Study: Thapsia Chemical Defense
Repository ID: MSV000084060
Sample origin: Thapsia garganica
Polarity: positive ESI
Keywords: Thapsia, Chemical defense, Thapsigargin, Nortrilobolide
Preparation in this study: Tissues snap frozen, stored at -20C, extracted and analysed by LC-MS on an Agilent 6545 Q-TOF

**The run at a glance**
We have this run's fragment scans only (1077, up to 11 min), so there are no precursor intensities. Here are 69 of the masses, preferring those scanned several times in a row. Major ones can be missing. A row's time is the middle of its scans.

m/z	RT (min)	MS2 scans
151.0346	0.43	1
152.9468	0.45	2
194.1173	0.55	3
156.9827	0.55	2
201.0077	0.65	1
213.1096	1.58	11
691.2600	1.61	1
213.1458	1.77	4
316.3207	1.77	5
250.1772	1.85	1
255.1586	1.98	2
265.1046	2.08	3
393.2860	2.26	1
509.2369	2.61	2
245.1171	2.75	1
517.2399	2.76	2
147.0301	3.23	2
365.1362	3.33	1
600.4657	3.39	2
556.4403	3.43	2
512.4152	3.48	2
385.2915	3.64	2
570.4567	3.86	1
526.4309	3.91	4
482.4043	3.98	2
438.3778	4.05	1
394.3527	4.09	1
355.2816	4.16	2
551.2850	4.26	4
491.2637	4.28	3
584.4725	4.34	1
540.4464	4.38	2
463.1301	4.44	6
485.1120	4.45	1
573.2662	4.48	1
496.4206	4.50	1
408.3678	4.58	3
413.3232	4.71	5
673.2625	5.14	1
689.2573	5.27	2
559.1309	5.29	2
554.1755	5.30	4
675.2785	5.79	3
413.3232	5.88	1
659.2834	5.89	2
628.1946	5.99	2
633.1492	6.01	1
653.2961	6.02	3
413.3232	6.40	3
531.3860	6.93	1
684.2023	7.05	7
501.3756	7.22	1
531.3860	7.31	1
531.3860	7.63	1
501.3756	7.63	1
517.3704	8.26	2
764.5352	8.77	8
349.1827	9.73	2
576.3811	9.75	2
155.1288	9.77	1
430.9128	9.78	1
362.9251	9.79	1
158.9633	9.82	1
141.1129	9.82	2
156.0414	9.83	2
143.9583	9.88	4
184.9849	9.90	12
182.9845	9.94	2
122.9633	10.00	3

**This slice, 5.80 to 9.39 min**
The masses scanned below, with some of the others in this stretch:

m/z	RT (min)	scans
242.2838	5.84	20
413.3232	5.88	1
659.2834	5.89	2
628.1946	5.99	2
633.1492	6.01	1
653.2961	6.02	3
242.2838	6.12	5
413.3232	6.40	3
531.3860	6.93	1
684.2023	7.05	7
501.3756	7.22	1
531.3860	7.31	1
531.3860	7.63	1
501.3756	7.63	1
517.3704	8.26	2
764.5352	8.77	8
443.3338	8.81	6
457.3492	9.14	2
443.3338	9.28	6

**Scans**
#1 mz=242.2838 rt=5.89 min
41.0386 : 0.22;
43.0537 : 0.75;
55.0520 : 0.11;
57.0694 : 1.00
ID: The ion is C16H36N+. Confidence 1.00. Likely class: Organonitrogen compounds.
Peak formulas, by exact mass:
  57.0694 C4H9+ (C12H27N lost)
  43.0537 C3H7+ (C13H29N lost)
  41.0386 C3H5+

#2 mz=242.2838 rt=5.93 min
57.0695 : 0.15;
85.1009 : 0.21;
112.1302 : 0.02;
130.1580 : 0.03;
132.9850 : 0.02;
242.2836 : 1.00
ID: The ion is C16H36N+. Confidence 1.00. Likely class: Organonitrogen compounds.
Peak formulas, by exact mass:
  242.2836 C16H36N+ (precursor)
  130.1580 C8H20N+ (C8H16 lost)
  85.1009 C6H13+ (C10H23N lost)
  57.0695 C4H9+ (C12H27N lost)

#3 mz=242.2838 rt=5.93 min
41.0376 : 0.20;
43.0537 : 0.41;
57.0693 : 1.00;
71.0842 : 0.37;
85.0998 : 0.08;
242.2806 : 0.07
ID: The ion is C16H36N+. Confidence 1.00. Likely class: Organonitrogen compounds.
Peak formulas, by exact mass:
  85.0998 C6H13+ (C10H23N lost)
  71.0842 C5H11+ (C11H25N lost)
  57.0693 C4H9+ (C12H27N lost)
  43.0537 C3H7+ (C13H29N lost)
  41.0376 C3H5+

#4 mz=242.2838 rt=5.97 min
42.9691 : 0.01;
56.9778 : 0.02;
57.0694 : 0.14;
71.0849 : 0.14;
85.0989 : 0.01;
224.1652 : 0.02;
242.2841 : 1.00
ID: The ion is C16H36N+. Confidence 1.00. Likely class: Organonitrogen compounds.
Peak formulas, by exact mass:
  242.2841 C16H36N+ (precursor)
  71.0849 C5H11+ (C11H25N lost)
  57.0694 C4H9+ (C12H27N lost)

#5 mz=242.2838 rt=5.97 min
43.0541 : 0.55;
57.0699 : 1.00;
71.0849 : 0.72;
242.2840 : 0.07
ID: The ion is C16H36N+. Confidence 1.00. Likely class: Organonitrogen compounds.
Peak formulas, by exact mass:
  242.2840 C16H36N+ (precursor)
  71.0849 C5H11+ (C11H25N lost)
  57.0699 C4H9+ (C12H27N lost)
  43.0541 C3H7+ (C13H29N lost)

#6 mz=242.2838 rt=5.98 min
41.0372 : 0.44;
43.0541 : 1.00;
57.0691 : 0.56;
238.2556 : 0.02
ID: The ion is C16H36N+. Confidence 1.00. Likely class: Organonitrogen compounds.
Peak formulas, by exact mass:
  57.0691 C4H9+ (C12H27N lost)
  43.0541 C3H7+ (C13H29N lost)

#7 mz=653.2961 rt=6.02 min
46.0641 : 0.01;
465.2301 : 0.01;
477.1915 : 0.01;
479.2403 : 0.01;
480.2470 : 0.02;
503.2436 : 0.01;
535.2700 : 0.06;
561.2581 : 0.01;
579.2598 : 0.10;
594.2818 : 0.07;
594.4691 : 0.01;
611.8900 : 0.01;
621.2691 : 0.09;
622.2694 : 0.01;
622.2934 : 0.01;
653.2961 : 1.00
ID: Ion C37H41N4O7+, likely [M+H]+ of C37H40N4O7; structure open. Confidence 0.92. Likely class: Tetrapyrroles and derivatives.
Chance of each structure for C37H40N4O7 [M+H]+:
  C=Cc1c(C)c2cc3nc(c4c5nc(cc6[nH]c(cc1[nH]2)c(C)c6CC)C(C)=C5C(=O)OC4(OC)C(=O)OC)C(CCC(=O)OC)C3C (25%)
  C=Cc1c2[nH]c(c1C)C=C1N=C(C(=C(O)C(=O)OC)C3=NC(=CC4=NC(=C2)C(C)=C4CC)C(C)=C3C(=O)OC)C(CCC(=O)OC)C1C (24%)
  CCC1=C(C=O)c2cc3[nH]c(cc4nc(c5c6[nH]c(cc1n2)c(C)c6C(=O)C5(OC)C(=O)OC)C(CCC(=O)OC)C4C)c(C)c3CC (in silico) (3%)
  something else (48%)
Peak formulas, by exact mass:
  653.2961 C37H41N4O7+ (precursor)
  621.2691 C36H37N4O6+ (CH4O lost)
  579.2598 C34H35N4O5+ (C3H6O2 lost)
  561.2581 C32H37N2O7+ (C5H4N2 lost)
  480.2470 C27H34N3O5+ (C10H7NO2 lost)
  46.0641 C2H8N+

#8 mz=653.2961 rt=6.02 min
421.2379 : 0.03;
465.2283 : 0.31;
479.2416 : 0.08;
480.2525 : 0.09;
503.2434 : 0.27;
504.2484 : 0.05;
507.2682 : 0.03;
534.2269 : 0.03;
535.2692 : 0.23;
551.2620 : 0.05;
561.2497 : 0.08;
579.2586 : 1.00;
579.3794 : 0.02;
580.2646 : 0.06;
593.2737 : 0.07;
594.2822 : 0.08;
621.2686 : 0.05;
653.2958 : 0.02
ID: Ion C37H41N4O7+, likely [M+H]+ of C37H40N4O7; structure open. Confidence 0.94. Likely class: Tetrapyrroles and derivatives.
Chance of each structure for C37H40N4O7 [M+H]+:
  C=Cc1c(C)c2cc3nc(c4c5nc(cc6[nH]c(cc1[nH]2)c(C)c6CC)C(C)=C5C(=O)OC4(OC)C(=O)OC)C(CCC(=O)OC)C3C (25%)
  C=Cc1c2[nH]c(c1C)C=C1N=C(C(=C(O)C(=O)OC)C3=NC(=CC4=NC(=C2)C(C)=C4CC)C(C)=C3C(=O)OC)C(CCC(=O)OC)C1C (24%)
  CCC1=C(C=O)c2cc3[nH]c(cc4nc(c5c6[nH]c(cc1n2)c(C)c6C(=O)C5(OC)C(=O)OC)C(CCC(=O)OC)C4C)c(C)c3CC (in silico) (3%)
  something else (48%)
Peak formulas, by exact mass:
  653.2958 C37H41N4O7+ (precursor)
  621.2686 C36H37N4O6+ (CH4O lost)
  593.2737 C35H37N4O5+ (C2H4O2 lost)
  579.2586 C34H35N4O5+ (C3H6O2 lost)
  561.2497 C34H33N4O4+ (C3H8O3 lost)
  551.2620 C33H35N4O4+ (C4H6O3 lost)
  480.2525 C32H34NO3+ (C5H7N3O4 lost)

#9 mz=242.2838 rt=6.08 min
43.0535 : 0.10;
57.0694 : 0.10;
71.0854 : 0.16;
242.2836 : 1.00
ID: The ion is C16H36N+. Confidence 1.00. Likely class: Organonitrogen compounds.
Peak formulas, by exact mass:
  242.2836 C16H36N+ (precursor)
  71.0854 C5H11+ (C11H25N lost)
  57.0694 C4H9+ (C12H27N lost)
  43.0535 C3H7+ (C13H29N lost)

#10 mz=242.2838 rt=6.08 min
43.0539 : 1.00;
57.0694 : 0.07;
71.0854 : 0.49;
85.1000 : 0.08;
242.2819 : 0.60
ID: The ion is C16H36N+. Confidence 1.00. Likely class: Organonitrogen compounds.
Peak formulas, by exact mass:
  242.2819 C16H36N+ (precursor)
  85.1000 C6H13+ (C10H23N lost)
  71.0854 C5H11+ (C11H25N lost)
  57.0694 C4H9+ (C12H27N lost)
  43.0539 C3H7+ (C13H29N lost)

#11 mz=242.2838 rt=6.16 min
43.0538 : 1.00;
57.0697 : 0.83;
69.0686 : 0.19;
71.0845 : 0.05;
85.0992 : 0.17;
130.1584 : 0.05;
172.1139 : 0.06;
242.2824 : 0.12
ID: The ion is C16H36N+. Confidence 1.00. Likely class: Organonitrogen compounds.
Peak formulas, by exact mass:
  242.2824 C16H36N+ (precursor)
  130.1584 C8H20N+ (C8H16 lost)
  71.0845 C5H11+ (C11H25N lost)
  69.0686 C5H9+
  57.0697 C4H9+ (C12H27N lost)
  43.0538 C3H7+ (C13H29N lost)

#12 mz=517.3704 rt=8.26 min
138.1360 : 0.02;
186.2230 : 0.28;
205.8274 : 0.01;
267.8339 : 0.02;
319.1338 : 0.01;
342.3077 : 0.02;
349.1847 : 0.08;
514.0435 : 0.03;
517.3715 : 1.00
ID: Best ion formula, uncertain: C26H54NaO8+. A better scan would help confirm this.

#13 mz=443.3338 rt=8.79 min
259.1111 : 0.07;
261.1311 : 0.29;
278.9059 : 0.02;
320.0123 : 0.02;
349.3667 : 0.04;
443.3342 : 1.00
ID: The ion is C23H48NaO6+. Confidence 0.90. Likely class: Organooxygen compounds.
Chance of each structure for C23H48O6 [M+Na]+:
  2-[2-[2-[2-(2-tridecoxyethoxy)ethoxy]ethoxy]ethoxy]ethanol, CCCCCCCCCCCCCOCCOCCOCCOCCOCCO (17%)
  CCCCCCCCC(CCCC)OCCOCCOCCOCCOCCO (8%)
  CCCCCCCC(CCCCC)OCCOCCOCCOCCOCCO (6%)
  CC(C)CCCCCCCCCCOCCOCCOCCOCCOCCO (4%)
  CCCCCCCCCC(CCC)OCCOCCOCCOCCOCCO (4%)
  something else (61%)
Peak formulas, by exact mass:
  443.3342 C23H48NaO6+ (precursor)
  261.1311 C10H22NaO6+ (C13H26 lost)

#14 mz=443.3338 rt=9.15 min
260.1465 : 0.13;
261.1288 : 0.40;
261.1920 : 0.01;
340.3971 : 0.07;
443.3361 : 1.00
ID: Best ion formula, uncertain: C23H48NaO6+. Confidence 0.73. Likely class: Organooxygen compounds.
Chance of each structure for C23H48O6 [M+Na]+:
  2-[2-[2-[2-(2-tridecoxyethoxy)ethoxy]ethoxy]ethoxy]ethanol, CCCCCCCCCCCCCOCCOCCOCCOCCOCCO (18%)
  CC(C)CCCCCCCCCCOCCOCCOCCOCCOCCO (4%)
  something else (78%)
Peak formulas, by exact mass:
  443.3361 C23H48NaO6+ (precursor)
  261.1288 C10H22NaO6+ (C13H26 lost)

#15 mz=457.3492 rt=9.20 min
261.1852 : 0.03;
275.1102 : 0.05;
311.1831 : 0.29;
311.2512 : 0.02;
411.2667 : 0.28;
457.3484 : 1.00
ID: Best ion formula, uncertain: C24H50NaO6+. A better scan would help confirm this.

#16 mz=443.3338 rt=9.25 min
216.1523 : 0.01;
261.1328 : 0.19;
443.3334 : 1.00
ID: Best ion formula, uncertain: C23H48NaO6+. A better scan would help confirm this.

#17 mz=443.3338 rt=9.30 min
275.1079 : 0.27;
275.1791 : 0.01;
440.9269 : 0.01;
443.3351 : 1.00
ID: Best ion formula, uncertain: C23H48NaO6+. A better scan would help confirm this.

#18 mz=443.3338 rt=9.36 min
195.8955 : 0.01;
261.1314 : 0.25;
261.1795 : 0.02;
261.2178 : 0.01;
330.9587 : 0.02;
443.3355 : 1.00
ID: Best ion formula, uncertain: C23H48NaO6+. Confidence 0.72. Likely class: Organooxygen compounds.
Chance of each structure for C23H48O6 [M+Na]+:
  2-[2-[2-[2-(2-tridecoxyethoxy)ethoxy]ethoxy]ethoxy]ethanol, CCCCCCCCCCCCCOCCOCCOCCOCCOCCO (18%)
  CC(C)CCCCCCCCCCOCCOCCOCCOCCOCCO (6%)
  something else (76%)
Peak formulas, by exact mass:
  443.3355 C23H48NaO6+ (precursor)
  261.1314 C10H22NaO6+ (C13H26 lost)

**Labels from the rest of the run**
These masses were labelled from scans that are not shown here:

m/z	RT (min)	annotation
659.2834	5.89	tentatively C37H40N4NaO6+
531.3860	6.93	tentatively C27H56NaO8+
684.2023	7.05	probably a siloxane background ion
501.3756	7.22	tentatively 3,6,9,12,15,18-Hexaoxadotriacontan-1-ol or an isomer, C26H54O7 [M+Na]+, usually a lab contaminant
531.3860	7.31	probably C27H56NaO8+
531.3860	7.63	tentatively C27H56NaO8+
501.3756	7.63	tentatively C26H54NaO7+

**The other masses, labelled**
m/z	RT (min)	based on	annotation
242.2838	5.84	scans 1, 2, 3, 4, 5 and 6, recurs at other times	C16H36N+ (perhaps background, or a peak's tail)
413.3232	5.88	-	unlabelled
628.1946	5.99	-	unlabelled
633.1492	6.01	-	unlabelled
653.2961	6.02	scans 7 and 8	probably C37H40N4O7 [M+H]+
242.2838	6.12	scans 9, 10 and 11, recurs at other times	C16H36N+ (perhaps background, or a peak's tail)
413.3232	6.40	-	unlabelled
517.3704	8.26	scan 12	tentatively C26H54NaO8+
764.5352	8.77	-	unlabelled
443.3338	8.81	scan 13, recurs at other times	C23H48NaO6+ (perhaps background, or a peak's tail)
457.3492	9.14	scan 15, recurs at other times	tentatively C24H50NaO6+ (perhaps background, or a peak's tail)
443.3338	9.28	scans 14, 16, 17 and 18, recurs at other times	tentatively C23H48NaO6+ (perhaps background, or a peak's tail)